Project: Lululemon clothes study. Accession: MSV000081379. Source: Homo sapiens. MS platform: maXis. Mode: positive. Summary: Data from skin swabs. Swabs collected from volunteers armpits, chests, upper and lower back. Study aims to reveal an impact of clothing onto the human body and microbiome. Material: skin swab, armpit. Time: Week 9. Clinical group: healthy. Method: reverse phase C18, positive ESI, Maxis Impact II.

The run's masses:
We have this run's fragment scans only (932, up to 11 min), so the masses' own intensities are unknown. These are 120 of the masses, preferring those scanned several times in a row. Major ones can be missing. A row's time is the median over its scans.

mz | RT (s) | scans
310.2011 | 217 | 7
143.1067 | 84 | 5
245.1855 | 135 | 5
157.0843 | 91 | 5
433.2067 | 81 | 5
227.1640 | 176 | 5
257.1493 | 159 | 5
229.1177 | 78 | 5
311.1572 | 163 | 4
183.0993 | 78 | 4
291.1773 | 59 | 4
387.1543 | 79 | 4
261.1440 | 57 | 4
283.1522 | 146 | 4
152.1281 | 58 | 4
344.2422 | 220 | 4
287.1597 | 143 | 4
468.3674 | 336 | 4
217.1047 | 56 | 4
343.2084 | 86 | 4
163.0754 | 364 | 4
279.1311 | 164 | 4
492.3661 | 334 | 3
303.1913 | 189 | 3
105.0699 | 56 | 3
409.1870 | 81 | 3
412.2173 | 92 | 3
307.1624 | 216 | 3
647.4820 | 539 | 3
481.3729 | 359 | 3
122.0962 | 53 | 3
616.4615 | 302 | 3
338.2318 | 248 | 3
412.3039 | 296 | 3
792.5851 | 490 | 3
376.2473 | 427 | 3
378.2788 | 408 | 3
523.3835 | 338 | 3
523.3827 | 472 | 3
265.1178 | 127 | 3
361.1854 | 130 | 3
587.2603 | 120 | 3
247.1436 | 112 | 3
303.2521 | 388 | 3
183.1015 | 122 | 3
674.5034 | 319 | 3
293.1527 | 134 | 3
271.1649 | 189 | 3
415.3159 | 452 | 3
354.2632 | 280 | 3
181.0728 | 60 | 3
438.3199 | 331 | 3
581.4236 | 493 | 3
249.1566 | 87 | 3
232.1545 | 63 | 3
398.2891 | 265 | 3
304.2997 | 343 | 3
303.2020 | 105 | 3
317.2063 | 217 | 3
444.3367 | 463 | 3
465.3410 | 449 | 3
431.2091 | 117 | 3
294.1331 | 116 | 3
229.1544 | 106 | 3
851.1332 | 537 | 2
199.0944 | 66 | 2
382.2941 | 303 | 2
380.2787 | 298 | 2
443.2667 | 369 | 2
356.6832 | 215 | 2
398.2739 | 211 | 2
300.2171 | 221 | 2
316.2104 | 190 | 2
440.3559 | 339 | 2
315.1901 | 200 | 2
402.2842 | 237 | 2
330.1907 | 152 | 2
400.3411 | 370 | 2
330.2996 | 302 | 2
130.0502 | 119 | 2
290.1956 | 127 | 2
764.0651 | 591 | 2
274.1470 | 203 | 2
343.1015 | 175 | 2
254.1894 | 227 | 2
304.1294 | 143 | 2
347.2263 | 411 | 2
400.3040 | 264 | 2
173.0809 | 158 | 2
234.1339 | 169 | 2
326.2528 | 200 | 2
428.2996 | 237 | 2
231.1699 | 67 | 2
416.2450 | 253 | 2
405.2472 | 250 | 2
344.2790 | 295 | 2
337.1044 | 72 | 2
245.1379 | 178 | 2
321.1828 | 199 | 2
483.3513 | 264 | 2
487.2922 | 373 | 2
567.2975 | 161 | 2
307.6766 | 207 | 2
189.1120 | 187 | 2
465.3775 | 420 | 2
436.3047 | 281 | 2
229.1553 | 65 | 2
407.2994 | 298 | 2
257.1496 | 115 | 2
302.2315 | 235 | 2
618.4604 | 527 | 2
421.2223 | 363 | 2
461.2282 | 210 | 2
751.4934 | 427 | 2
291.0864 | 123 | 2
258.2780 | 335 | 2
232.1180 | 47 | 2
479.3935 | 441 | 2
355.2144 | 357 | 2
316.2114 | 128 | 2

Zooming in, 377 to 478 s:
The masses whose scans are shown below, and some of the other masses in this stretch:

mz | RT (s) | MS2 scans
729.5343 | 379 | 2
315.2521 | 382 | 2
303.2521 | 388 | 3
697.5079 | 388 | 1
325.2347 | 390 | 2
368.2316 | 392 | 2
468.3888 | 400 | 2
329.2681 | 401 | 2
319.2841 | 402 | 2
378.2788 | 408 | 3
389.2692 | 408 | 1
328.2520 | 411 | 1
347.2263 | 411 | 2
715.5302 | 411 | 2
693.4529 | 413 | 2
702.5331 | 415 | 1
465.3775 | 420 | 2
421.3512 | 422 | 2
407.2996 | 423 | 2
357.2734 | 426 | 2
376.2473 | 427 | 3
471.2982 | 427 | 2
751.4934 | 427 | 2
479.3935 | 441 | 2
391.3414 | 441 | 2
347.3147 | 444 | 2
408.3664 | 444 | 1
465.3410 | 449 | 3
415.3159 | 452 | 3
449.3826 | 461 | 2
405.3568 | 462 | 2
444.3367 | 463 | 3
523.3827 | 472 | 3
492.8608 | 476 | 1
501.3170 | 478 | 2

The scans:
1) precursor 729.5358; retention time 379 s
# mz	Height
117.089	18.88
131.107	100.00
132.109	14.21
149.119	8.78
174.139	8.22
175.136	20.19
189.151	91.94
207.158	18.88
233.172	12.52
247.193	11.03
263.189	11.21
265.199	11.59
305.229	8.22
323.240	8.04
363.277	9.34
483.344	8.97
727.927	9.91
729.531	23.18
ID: Tentative composition C37H77O13+.
Peak formulas, by exact mass:
131.107 C7H15O2+
189.151 C10H21O3+
207.158 C10H23O4+
233.172 C12H25O4+
247.193 C13H27O4+
265.199 C13H29O5+
363.277 C19H39O6+
729.531 precursor
Chance of each structure for C37H76O13 [M+H]+:
COC(C)COC(C)COC(C)COC(C)COC(C)COC(C)COC(C)COC(C)COC(C)COC(C)COC(C)COOC(C)C, p=38%
COCCCOCCCOCCCOCCCOCCCOCCCOCCCOCCCOCCCOCCCOCCCOCCCO, p=11%
COC(C)COC(C)COC(C)COC(C)COC(C)COC(C)COC(C)COC(C)COC(C)COC(C)COC(C)COC(C)CO, p=5%
other, p=46%

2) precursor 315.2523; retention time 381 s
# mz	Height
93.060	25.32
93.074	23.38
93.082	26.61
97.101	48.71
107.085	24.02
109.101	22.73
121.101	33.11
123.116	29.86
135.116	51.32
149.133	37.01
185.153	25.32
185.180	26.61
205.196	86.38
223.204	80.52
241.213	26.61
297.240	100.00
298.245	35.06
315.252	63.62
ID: C18H35O4+; most likely C18H34O4 as [M+H]+. No structure assigned.
Peak formulas, by exact mass:
97.101 C7H13+
107.085 C8H11+
109.101 C8H13+
121.101 C9H13+
123.116 C9H15+
135.116 C10H15+
149.133 C11H17+
185.153 C11H21O2+
205.196 C15H25+
223.204 C15H27O+ loss of C3H8O3
297.240 C18H33O3+ loss of H2O
315.252 precursor

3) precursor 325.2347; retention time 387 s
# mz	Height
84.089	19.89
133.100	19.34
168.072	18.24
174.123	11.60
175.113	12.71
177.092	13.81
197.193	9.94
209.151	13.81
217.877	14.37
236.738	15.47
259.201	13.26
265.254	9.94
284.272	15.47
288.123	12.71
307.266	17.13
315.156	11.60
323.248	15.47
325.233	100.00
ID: Composition C17H34NaO4+; not identified further. Another ion of the same compound would help confirm this.

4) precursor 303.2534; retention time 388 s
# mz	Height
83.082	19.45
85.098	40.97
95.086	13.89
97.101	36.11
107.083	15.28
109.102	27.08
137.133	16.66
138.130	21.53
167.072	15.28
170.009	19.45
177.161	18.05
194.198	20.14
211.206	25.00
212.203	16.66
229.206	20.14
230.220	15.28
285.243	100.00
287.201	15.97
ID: A weak lead: MG 14:0, C17H34O4, [M+H]+. Much of the strong signal is not assigned to this ion.

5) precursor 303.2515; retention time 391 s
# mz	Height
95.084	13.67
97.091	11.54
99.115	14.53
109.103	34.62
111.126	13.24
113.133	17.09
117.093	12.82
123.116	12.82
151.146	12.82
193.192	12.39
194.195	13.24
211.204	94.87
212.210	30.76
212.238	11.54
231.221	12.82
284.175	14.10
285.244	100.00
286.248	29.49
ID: Likely the lipid MG 14:0 (C17H34O4, [M+H]+).
Peak formulas, by exact mass:
95.084 C7H11+
99.115 C7H15+
109.103 C8H13+
113.133 C8H17+
117.093 C6H13O2+
123.116 C9H15+
211.204 C14H27O+ loss of C3H8O3
285.244 C17H33O3+ loss of H2O

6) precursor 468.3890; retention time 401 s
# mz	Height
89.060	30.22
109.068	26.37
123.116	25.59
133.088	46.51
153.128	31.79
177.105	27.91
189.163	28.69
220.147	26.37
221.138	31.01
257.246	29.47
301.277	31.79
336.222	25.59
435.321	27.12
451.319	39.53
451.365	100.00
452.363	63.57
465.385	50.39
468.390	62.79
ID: Composition C24H54NO7+; not identified further. A better scan would help confirm this.

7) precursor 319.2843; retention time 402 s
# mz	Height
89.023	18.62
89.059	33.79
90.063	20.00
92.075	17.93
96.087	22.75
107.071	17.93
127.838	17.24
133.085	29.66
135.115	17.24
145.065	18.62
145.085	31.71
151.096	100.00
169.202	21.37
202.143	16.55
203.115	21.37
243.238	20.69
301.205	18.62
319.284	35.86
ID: Composition C18H39O4+; not identified further. A better scan would help confirm this.

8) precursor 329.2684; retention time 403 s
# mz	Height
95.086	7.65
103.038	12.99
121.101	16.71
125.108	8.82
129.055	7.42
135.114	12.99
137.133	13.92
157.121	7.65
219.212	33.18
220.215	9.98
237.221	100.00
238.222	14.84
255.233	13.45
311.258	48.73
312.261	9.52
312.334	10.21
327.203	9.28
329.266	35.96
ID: A weak lead: MG 16:1, C19H36O4, [M+H]+.
Peak formulas, by exact mass:
95.086 C7H11+
103.038 C4H7O3+
121.101 C9H13+
129.055 C6H9O3+
137.133 C10H17+
157.121 C9H17O2+
219.212 C16H27+
237.221 C16H29O+ loss of C3H8O3
255.233 C16H31O2+ loss of C3H6O2
311.258 C19H35O3+ loss of H2O
329.266 precursor

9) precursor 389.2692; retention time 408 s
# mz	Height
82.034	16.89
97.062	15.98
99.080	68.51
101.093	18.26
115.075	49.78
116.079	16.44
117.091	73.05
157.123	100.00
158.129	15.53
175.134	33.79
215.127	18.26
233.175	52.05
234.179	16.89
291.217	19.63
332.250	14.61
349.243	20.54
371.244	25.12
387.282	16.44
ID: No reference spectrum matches. No confident formula.

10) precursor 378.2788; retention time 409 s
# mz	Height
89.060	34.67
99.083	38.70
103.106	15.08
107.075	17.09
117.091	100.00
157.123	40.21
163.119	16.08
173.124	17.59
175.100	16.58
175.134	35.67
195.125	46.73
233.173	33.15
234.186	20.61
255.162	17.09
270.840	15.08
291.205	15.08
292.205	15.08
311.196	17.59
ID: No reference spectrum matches. No confident formula. Small ions: 89.060 C4H9O2+.

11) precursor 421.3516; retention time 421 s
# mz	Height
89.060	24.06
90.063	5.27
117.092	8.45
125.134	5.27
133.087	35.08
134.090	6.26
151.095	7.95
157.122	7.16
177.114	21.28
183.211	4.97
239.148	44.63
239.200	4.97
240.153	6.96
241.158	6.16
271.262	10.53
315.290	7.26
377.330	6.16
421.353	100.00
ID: Composition C23H49O6+; not identified further. Class: Organooxygen compounds. Possibly formed in the source.
Peak formulas, by exact mass:
117.092 C6H13O2+
125.134 C9H17+
151.095 C6H15O4+
157.122 C9H17O2+
183.211 C13H27+
239.148 C10H23O6+
271.262 C17H35O2+
315.290 C19H39O3+
377.330 C21H45O5+ loss of C2H4O
421.353 precursor

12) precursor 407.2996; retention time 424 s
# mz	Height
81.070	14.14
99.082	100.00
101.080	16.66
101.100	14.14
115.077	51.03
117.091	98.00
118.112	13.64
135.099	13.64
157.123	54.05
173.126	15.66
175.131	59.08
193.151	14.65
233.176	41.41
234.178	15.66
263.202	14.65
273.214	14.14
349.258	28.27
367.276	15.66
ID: Composition C21H43O7+; not identified further. Class: Organooxygen compounds.
Peak formulas, by exact mass:
81.070 C6H9+
99.082 C6H11O+
115.077 C6H11O2+
117.091 C6H13O2+
157.123 C9H17O2+
175.131 C9H19O3+
233.176 C12H25O4+
349.258 C18H37O6+ loss of C3H6O
Chance of each structure:
PPG (7), CC(O)COC(C)COC(C)COC(C)COC(C)COC(C)COC(C)CO as [M+H-H2O]+, p=7%
C=CCOCC(C)OCC(C)OCC(C)OCC(C)OCC(C)OCC(C)O as [M+H]+, p=3%
other, p=90%

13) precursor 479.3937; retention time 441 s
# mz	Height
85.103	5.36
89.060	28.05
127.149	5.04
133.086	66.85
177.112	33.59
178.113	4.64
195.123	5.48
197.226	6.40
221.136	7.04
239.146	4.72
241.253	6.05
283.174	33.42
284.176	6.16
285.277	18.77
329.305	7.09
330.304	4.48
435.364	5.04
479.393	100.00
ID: C26H55O7+; most likely C26H54O7 as [M+H]+. No structure assigned.
Peak formulas, by exact mass:
85.103 C6H13+
127.149 C9H19+
195.123 C8H19O5+
197.226 C14H29+
239.146 C10H23O6+
241.253 C16H33O+
283.174 C12H27O7+
285.277 C18H37O2+
329.305 C20H41O3+
435.364 C24H51O6+ loss of C2H4O
479.393 precursor
Chance of each structure for C26H54O7 [M+H]+:
3,6,9,12,15,18-Hexaoxadotriacontan-1-ol, CCCCCCCCCCCCCCOCCOCCOCCOCCOCCOCCO, p=47%
other, p=53%

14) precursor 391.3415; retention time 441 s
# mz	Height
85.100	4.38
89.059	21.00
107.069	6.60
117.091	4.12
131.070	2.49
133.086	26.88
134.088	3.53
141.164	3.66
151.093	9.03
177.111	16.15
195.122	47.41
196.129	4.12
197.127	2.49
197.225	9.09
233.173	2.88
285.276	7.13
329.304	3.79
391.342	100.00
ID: C22H47O5+; most likely C22H46O5 as [M+H]+. No structure assigned. Class: Organooxygen compounds.
Peak formulas, by exact mass:
85.100 C6H13+
107.069 C4H11O3+
117.091 C6H13O2+
131.070 C6H11O3+
141.164 C10H21+
195.122 C8H19O5+
197.225 C14H29+
233.173 C12H25O4+
285.276 C18H37O2+
329.304 C20H41O3+ loss of C2H6O2
391.342 precursor
Chance of each structure for C22H46O5 [M+H]+:
2-[2-[2-(2-tetradecoxyethoxy)ethoxy]ethoxy]ethanol, CCCCCCCCCCCCCCOCCOCCOCCOCCO, p=48%
other, p=52%

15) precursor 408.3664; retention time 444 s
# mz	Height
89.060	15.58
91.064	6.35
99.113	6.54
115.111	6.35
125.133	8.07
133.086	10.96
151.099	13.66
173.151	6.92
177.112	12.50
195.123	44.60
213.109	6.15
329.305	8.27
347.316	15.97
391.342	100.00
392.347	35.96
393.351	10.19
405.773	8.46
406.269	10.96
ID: Comes out with scan 14, and together they fit one molecule, C22H46O5, as [M+H]+ there and [M+NH4]+ here. [M+NH4]+ of C22H46O5; a weak lead is 2-[2-[2-(2-tetradecoxyethoxy)ethoxy]ethoxy]ethanol, CCCCCCCCCCCCCCOCCOCCOCCOCCO or something close to it. Class: Organooxygen compounds.
Peak formulas, by exact mass:
115.111 C7H15O+
125.133 C9H17+
195.123 C8H19O5+
329.305 C20H41O3+
347.316 C20H43O4+ loss of C2H7NO
391.342 C22H47O5+ loss of NH3

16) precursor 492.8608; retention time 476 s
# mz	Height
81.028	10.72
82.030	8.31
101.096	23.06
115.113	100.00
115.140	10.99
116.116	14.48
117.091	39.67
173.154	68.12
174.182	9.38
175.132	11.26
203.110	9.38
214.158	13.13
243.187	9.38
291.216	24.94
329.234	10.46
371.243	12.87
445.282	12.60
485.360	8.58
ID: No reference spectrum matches. No confident formula. Small ions: 82.030 C4H4NO+.

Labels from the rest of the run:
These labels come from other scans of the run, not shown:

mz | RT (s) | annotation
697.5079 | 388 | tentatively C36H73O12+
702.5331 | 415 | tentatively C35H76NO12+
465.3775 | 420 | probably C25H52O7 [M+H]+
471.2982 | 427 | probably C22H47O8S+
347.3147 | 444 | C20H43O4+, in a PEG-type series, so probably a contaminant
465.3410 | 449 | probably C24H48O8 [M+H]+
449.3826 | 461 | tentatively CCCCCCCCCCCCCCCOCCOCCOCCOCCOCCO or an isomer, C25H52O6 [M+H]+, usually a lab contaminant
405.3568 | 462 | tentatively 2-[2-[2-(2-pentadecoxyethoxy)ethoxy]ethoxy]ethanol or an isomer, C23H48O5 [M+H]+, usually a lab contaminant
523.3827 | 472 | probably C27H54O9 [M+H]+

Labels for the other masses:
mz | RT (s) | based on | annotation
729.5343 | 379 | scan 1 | tentatively C37H77O13+
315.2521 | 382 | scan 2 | probably C18H34O4 [M+H]+
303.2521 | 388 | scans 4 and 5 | likely MG 14:0, C17H34O4 [M+H]+
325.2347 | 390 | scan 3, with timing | probably [M+Na]+ of the molecule that gives 303.2521 (likely MG 14:0)
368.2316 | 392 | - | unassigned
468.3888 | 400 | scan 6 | probably C24H54NO7+
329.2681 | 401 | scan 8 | tentatively MG 16:1, C19H36O4 [M+H]+
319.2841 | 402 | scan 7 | probably C18H39O4+
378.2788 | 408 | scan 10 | unassigned
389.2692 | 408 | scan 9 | unassigned
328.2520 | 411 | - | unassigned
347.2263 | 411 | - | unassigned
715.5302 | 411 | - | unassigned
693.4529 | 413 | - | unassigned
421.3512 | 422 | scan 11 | C23H49O6+
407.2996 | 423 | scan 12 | C21H43O7+
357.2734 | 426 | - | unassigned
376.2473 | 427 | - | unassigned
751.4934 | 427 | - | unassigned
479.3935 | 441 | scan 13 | probably C26H54O7 [M+H]+, in a PEG-type series, so probably a contaminant
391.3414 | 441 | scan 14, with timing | probably [M+H]+ of the molecule that gives 408.3664 (C22H46O5), usually a lab contaminant
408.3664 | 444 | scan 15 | tentatively 2-[2-[2-(2-tetradecoxyethoxy)ethoxy]ethoxy]ethanol or an isomer, C22H46O5 [M+NH4]+, usually a lab contaminant
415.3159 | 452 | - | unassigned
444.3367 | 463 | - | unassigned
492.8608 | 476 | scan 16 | unassigned
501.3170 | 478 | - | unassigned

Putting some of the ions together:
- At 388 s, 2 masses probably come from one molecule, likely MG 14:0 (C17H34O4): 303.2521 [M+H]+ and 325.2347 [M+Na]+.
- At 444 s, 2 masses probably come from one molecule, tentatively 2-[2-[2-(2-tetradecoxyethoxy)ethoxy]ethoxy]ethanol or an isomer (C22H46O5), usually a lab contaminant: 408.3664 [M+NH4]+ and 391.3414 [M+H]+.